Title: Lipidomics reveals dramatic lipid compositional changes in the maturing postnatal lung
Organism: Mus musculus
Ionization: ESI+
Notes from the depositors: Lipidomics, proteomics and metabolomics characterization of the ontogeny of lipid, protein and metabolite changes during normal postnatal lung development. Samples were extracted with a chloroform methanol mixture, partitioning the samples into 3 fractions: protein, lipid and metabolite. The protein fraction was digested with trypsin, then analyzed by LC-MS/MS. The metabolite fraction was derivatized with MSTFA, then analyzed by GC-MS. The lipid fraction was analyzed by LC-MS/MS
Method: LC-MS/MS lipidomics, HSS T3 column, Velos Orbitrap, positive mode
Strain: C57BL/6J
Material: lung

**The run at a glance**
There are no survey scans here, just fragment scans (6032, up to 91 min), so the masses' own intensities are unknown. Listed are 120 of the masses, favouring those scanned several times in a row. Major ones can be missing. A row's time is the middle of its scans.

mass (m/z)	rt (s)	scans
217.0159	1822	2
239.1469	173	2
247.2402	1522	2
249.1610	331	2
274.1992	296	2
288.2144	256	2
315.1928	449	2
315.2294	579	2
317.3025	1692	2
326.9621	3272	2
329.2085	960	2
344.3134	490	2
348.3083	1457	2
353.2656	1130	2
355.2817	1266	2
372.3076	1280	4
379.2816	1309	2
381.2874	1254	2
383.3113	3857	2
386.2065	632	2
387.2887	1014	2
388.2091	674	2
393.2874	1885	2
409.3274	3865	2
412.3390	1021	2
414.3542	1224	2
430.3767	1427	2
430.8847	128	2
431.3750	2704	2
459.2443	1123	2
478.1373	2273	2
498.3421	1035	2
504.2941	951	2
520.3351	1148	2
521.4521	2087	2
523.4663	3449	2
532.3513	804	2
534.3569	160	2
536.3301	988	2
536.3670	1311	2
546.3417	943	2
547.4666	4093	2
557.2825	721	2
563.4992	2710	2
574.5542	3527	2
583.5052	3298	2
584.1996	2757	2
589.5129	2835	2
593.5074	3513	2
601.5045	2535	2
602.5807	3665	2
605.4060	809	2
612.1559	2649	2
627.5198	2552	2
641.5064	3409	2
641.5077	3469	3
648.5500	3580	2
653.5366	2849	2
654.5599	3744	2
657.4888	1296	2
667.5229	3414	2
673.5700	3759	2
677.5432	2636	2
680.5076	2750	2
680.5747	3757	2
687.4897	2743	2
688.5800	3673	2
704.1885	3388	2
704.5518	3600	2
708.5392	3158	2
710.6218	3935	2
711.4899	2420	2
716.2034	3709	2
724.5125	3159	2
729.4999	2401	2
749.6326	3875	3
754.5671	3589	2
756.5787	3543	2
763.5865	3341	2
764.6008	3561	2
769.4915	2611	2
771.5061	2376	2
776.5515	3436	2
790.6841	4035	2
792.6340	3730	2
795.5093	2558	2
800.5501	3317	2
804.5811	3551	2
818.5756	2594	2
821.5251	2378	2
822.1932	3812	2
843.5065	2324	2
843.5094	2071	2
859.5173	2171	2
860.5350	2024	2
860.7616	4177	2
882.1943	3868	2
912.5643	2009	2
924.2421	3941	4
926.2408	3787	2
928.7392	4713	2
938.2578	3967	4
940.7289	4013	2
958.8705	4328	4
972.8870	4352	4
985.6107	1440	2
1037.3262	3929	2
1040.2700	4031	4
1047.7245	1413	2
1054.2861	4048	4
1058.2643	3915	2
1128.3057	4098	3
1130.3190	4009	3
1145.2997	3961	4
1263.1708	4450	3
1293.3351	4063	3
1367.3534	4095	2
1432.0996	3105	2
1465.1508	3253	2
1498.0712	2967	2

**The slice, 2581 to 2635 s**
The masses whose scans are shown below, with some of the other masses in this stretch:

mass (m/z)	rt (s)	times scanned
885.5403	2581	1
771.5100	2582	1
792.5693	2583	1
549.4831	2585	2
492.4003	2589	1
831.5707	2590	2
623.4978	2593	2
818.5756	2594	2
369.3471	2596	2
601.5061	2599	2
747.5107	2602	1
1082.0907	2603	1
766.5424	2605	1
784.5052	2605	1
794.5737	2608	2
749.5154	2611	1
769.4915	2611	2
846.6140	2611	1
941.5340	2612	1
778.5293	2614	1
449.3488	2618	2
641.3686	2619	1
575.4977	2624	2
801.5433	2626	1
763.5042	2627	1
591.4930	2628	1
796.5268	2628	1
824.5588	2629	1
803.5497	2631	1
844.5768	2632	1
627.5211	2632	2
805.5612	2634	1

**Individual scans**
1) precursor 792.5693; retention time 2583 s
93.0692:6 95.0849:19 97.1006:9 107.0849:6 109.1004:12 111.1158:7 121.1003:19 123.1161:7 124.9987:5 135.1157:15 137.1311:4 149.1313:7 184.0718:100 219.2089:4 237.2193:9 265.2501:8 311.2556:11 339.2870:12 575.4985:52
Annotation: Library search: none. No confident formula. Fragments with one fitting formula: 149.1313 C11H17+, 135.1157 C10H15+, 123.1161 C9H15+, 121.1003 C9H13+, 111.1158 C8H15+, 109.1004 C8H13+, 107.0849 C8H11+, 97.1006 C7H13+, 95.0849 C7H11+, 93.0692 C7H9+.

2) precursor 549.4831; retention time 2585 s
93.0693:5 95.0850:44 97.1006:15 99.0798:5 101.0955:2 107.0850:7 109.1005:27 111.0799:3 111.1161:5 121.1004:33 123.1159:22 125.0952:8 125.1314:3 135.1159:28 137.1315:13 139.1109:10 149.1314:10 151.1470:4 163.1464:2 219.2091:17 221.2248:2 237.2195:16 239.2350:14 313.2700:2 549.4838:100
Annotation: Ion formula C35H65O4+; adduct and structure open. Likely class: Glycerolipids.
Fragment ions:
549.4838 precursor
239.2350 C16H31O+
237.2195 C16H29O+
221.2248 C16H29+
219.2091 C16H27+
163.1464 C12H19+
151.1470 C11H19+
149.1314 C11H17+
139.1109 C9H15O+
137.1315 C10H17+
135.1159 C10H15+
125.1314 C9H17+
125.0952 C8H13O+
123.1159 C9H15+
121.1004 C9H13+
111.1161 C8H15+
111.0799 C7H11O+
109.1005 C8H13+
107.0850 C8H11+
101.0955 C6H13O+
99.0798 C6H11O+
97.1006 C7H13+
95.0850 C7H11+
93.0693 C7H9+

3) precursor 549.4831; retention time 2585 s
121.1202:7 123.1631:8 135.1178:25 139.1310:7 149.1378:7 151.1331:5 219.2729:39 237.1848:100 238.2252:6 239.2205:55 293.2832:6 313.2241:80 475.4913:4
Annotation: Tentative composition C35H65O4+.

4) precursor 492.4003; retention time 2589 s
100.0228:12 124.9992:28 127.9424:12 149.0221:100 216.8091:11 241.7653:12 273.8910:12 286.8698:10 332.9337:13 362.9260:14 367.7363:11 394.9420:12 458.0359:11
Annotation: Tentative composition C30H54NO4+.

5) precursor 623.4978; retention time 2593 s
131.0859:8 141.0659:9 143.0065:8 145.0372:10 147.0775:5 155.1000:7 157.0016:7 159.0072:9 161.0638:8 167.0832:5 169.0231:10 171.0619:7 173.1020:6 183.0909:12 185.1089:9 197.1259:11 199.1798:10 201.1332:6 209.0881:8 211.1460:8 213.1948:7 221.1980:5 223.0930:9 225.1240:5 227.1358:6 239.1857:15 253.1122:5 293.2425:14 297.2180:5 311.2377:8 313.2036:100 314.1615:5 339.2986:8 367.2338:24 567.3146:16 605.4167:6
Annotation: Ion formula C41H67O4+; adduct and structure open. A better scan would help confirm this. Much of the strong signal is not assigned to this ion.

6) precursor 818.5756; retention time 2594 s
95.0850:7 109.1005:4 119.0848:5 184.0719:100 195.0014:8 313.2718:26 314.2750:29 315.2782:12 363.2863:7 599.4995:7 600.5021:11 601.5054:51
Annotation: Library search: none. No confident formula. Fragments with one fitting formula: 119.0848 C9H11+, 95.0850 C7H11+.

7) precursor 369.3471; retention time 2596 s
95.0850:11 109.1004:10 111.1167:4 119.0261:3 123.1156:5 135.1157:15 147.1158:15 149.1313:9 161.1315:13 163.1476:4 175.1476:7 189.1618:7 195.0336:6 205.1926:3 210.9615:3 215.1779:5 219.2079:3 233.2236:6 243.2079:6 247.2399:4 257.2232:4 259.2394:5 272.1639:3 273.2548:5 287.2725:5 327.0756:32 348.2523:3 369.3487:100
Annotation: Tentative composition C27H45+.
Fragment ions:
369.3487 precursor
287.2725 C21H35+ (C6H10 lost)
273.2548 C20H33+ (C7H12 lost)
259.2394 C19H31+
247.2399 C18H31+
215.1779 C16H23+
189.1618 C14H21+
175.1476 C13H19+
163.1476 C12H19+
161.1315 C12H17+
149.1313 C11H17+
147.1158 C11H15+
135.1157 C10H15+
123.1156 C9H15+
111.1167 C8H15+
109.1004 C8H13+
95.0850 C7H11+

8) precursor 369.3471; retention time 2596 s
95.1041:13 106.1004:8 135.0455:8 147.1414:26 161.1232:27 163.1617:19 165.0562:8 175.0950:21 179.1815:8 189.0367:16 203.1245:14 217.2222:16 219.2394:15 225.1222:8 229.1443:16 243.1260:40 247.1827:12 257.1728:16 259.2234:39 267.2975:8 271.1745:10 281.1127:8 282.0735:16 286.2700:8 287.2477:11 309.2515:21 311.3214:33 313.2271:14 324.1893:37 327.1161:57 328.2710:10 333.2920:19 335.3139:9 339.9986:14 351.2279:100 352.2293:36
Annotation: Tentative composition C27H45+. A better scan would help confirm this. Much of the strong signal is not assigned to this ion.

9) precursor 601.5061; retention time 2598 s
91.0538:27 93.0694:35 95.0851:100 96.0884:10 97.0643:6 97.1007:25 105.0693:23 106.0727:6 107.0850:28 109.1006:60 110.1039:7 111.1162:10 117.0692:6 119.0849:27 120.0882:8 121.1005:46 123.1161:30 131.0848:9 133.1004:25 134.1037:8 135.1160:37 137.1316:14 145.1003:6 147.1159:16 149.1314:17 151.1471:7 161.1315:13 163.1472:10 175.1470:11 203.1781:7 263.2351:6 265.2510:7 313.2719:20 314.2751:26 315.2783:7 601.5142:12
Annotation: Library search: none. No confident formula. Fragments with one fitting formula: 163.1472 C12H19+, 161.1315 C12H17+, 151.1471 C11H19+, 149.1314 C11H17+, 147.1159 C11H15+, 145.1003 C11H13+, 137.1316 C10H17+, 135.1160 C10H15+, 133.1004 C10H13+, 131.0848 C10H11+, 123.1161 C9H15+, 121.1005 C9H13+, 119.0849 C9H11+, 117.0692 C9H9+, 111.1162 C8H15+, 109.1006 C8H13+, 107.0850 C8H11+, 105.0693 C8H9+, 97.1007 C7H13+, 97.0643 C6H9O+, 95.0851 C7H11+, 93.0694 C7H9+, 91.0538 C7H7+. Possible markers: 91.0538 (benzyl or tropylium).

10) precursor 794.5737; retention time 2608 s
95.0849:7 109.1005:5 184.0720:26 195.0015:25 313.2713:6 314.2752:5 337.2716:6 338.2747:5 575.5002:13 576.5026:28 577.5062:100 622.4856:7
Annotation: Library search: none. No confident formula. Fragments with one fitting formula: 109.1005 C8H13+, 95.0849 C7H11+.

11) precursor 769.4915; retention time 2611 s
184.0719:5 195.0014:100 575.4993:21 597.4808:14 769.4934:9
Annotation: Tentative composition C40H75NaO10P+.
Fragment ions:
769.4934 precursor
195.0014 C3H9NaO6P+

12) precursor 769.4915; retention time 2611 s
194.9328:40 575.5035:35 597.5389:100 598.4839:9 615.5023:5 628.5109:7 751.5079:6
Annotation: Tentative composition C40H75NaO10P+. A better scan would help confirm this.

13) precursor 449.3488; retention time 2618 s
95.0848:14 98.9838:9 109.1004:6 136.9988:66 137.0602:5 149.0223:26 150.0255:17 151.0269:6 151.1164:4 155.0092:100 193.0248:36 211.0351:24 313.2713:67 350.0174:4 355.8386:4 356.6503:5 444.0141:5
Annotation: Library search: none. No confident formula. Fragments with one fitting formula: 109.1004 C8H13+, 95.0848 C7H11+.

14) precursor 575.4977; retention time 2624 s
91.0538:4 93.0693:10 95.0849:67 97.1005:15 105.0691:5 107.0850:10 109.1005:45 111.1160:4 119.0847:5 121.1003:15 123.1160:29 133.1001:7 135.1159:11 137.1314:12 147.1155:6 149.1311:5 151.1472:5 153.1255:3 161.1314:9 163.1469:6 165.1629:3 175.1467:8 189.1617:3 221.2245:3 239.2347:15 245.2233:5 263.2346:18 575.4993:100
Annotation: Ion formula C37H67O4+; adduct and structure open. Likely class: Glycerolipids.
Fragment ions:
575.4993 precursor
263.2346 C18H31O+
239.2347 C16H31O+
221.2245 C16H29+
189.1617 C14H21+
175.1467 C13H19+
165.1629 C12H21+
163.1469 C12H19+
161.1314 C12H17+
153.1255 C10H17O+
151.1472 C11H19+
149.1311 C11H17+
147.1155 C11H15+
137.1314 C10H17+
135.1159 C10H15+
133.1001 C10H13+
123.1160 C9H15+
121.1003 C9H13+
119.0847 C9H11+
111.1160 C8H15+
109.1005 C8H13+
107.0850 C8H11+
105.0691 C8H9+
97.1005 C7H13+
95.0849 C7H11+
93.0693 C7H9+
91.0538 C7H7+

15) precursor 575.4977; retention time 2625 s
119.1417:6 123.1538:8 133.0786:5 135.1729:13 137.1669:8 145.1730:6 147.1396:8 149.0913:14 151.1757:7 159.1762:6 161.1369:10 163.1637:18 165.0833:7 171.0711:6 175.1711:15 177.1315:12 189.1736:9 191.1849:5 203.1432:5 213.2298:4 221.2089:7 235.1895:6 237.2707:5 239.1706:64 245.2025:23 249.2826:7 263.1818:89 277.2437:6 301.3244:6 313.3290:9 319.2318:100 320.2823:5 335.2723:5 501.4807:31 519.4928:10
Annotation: Ion formula C37H67O4+; adduct and structure open. A better scan would help confirm this.

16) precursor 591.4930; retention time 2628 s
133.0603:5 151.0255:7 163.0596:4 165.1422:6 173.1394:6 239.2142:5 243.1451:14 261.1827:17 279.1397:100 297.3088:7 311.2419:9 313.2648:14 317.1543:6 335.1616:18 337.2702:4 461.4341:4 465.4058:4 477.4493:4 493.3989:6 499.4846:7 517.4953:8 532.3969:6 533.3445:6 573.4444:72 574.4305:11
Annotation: Tentative composition C37H67O5+. A better scan would help confirm this.

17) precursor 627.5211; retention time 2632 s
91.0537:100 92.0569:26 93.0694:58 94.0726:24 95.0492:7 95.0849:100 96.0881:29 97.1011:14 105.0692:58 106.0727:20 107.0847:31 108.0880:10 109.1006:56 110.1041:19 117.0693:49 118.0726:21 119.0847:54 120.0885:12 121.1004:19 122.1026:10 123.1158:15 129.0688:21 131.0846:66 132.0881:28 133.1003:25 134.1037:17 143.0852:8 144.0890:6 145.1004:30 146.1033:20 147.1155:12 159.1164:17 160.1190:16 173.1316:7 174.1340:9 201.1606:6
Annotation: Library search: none. No confident formula. Fragments with one fitting formula: 174.1340 C6H16N5O+, 173.1316 C13H17+, 147.1155 C11H15+, 145.1004 C11H13+, 143.0852 C11H11+, 133.1003 C10H13+, 131.0846 C10H11+, 129.0688 C10H9+, 123.1158 C9H15+, 121.1004 C9H13+, 119.0847 C9H11+, 117.0693 C9H9+, 109.1006 C8H13+, 107.0847 C8H11+, 105.0692 C8H9+, 97.1011 C7H13+, 95.0849 C7H11+, 93.0694 C7H9+, 91.0537 C7H7+. Possible markers: 91.0537 (benzyl or tropylium).

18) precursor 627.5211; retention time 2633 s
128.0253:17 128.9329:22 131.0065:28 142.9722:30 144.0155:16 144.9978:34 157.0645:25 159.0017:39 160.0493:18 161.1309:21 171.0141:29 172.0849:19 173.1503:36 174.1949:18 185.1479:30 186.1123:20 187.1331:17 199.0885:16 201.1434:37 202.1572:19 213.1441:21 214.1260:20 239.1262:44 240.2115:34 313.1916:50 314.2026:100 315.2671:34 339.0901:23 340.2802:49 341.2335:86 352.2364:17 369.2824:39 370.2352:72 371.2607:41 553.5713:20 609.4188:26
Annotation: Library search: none. No confident formula. Fragments with one fitting formula: 174.1949 C9H24N3+, 161.1309 C12H17+.

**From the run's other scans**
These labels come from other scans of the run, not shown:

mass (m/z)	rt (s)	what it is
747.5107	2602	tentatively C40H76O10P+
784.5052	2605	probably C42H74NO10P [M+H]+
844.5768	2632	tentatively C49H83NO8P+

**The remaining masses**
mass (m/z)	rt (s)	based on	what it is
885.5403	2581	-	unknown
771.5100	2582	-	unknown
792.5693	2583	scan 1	unknown
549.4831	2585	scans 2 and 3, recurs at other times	C35H65O4+ (perhaps background, or a peak's tail)
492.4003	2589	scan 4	tentatively C30H54NO4+
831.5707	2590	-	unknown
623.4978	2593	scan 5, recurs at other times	probably C41H67O4+ (the spectrum may be mixed) (perhaps background, or a peak's tail)
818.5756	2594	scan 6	unknown
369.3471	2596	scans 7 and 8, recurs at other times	tentatively C27H45+ (perhaps background, or a peak's tail)
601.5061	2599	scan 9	unknown
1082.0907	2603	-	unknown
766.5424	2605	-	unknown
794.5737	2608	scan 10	unknown
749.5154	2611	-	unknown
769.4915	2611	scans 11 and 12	tentatively C40H75NaO10P+
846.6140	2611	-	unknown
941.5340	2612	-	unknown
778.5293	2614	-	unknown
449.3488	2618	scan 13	unknown
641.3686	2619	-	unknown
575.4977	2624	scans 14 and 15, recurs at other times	C37H67O4+ (perhaps background, or a peak's tail)
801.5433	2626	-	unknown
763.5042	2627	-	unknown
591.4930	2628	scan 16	tentatively C37H67O5+
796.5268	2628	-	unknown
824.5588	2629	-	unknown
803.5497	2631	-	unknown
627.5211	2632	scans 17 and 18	unknown
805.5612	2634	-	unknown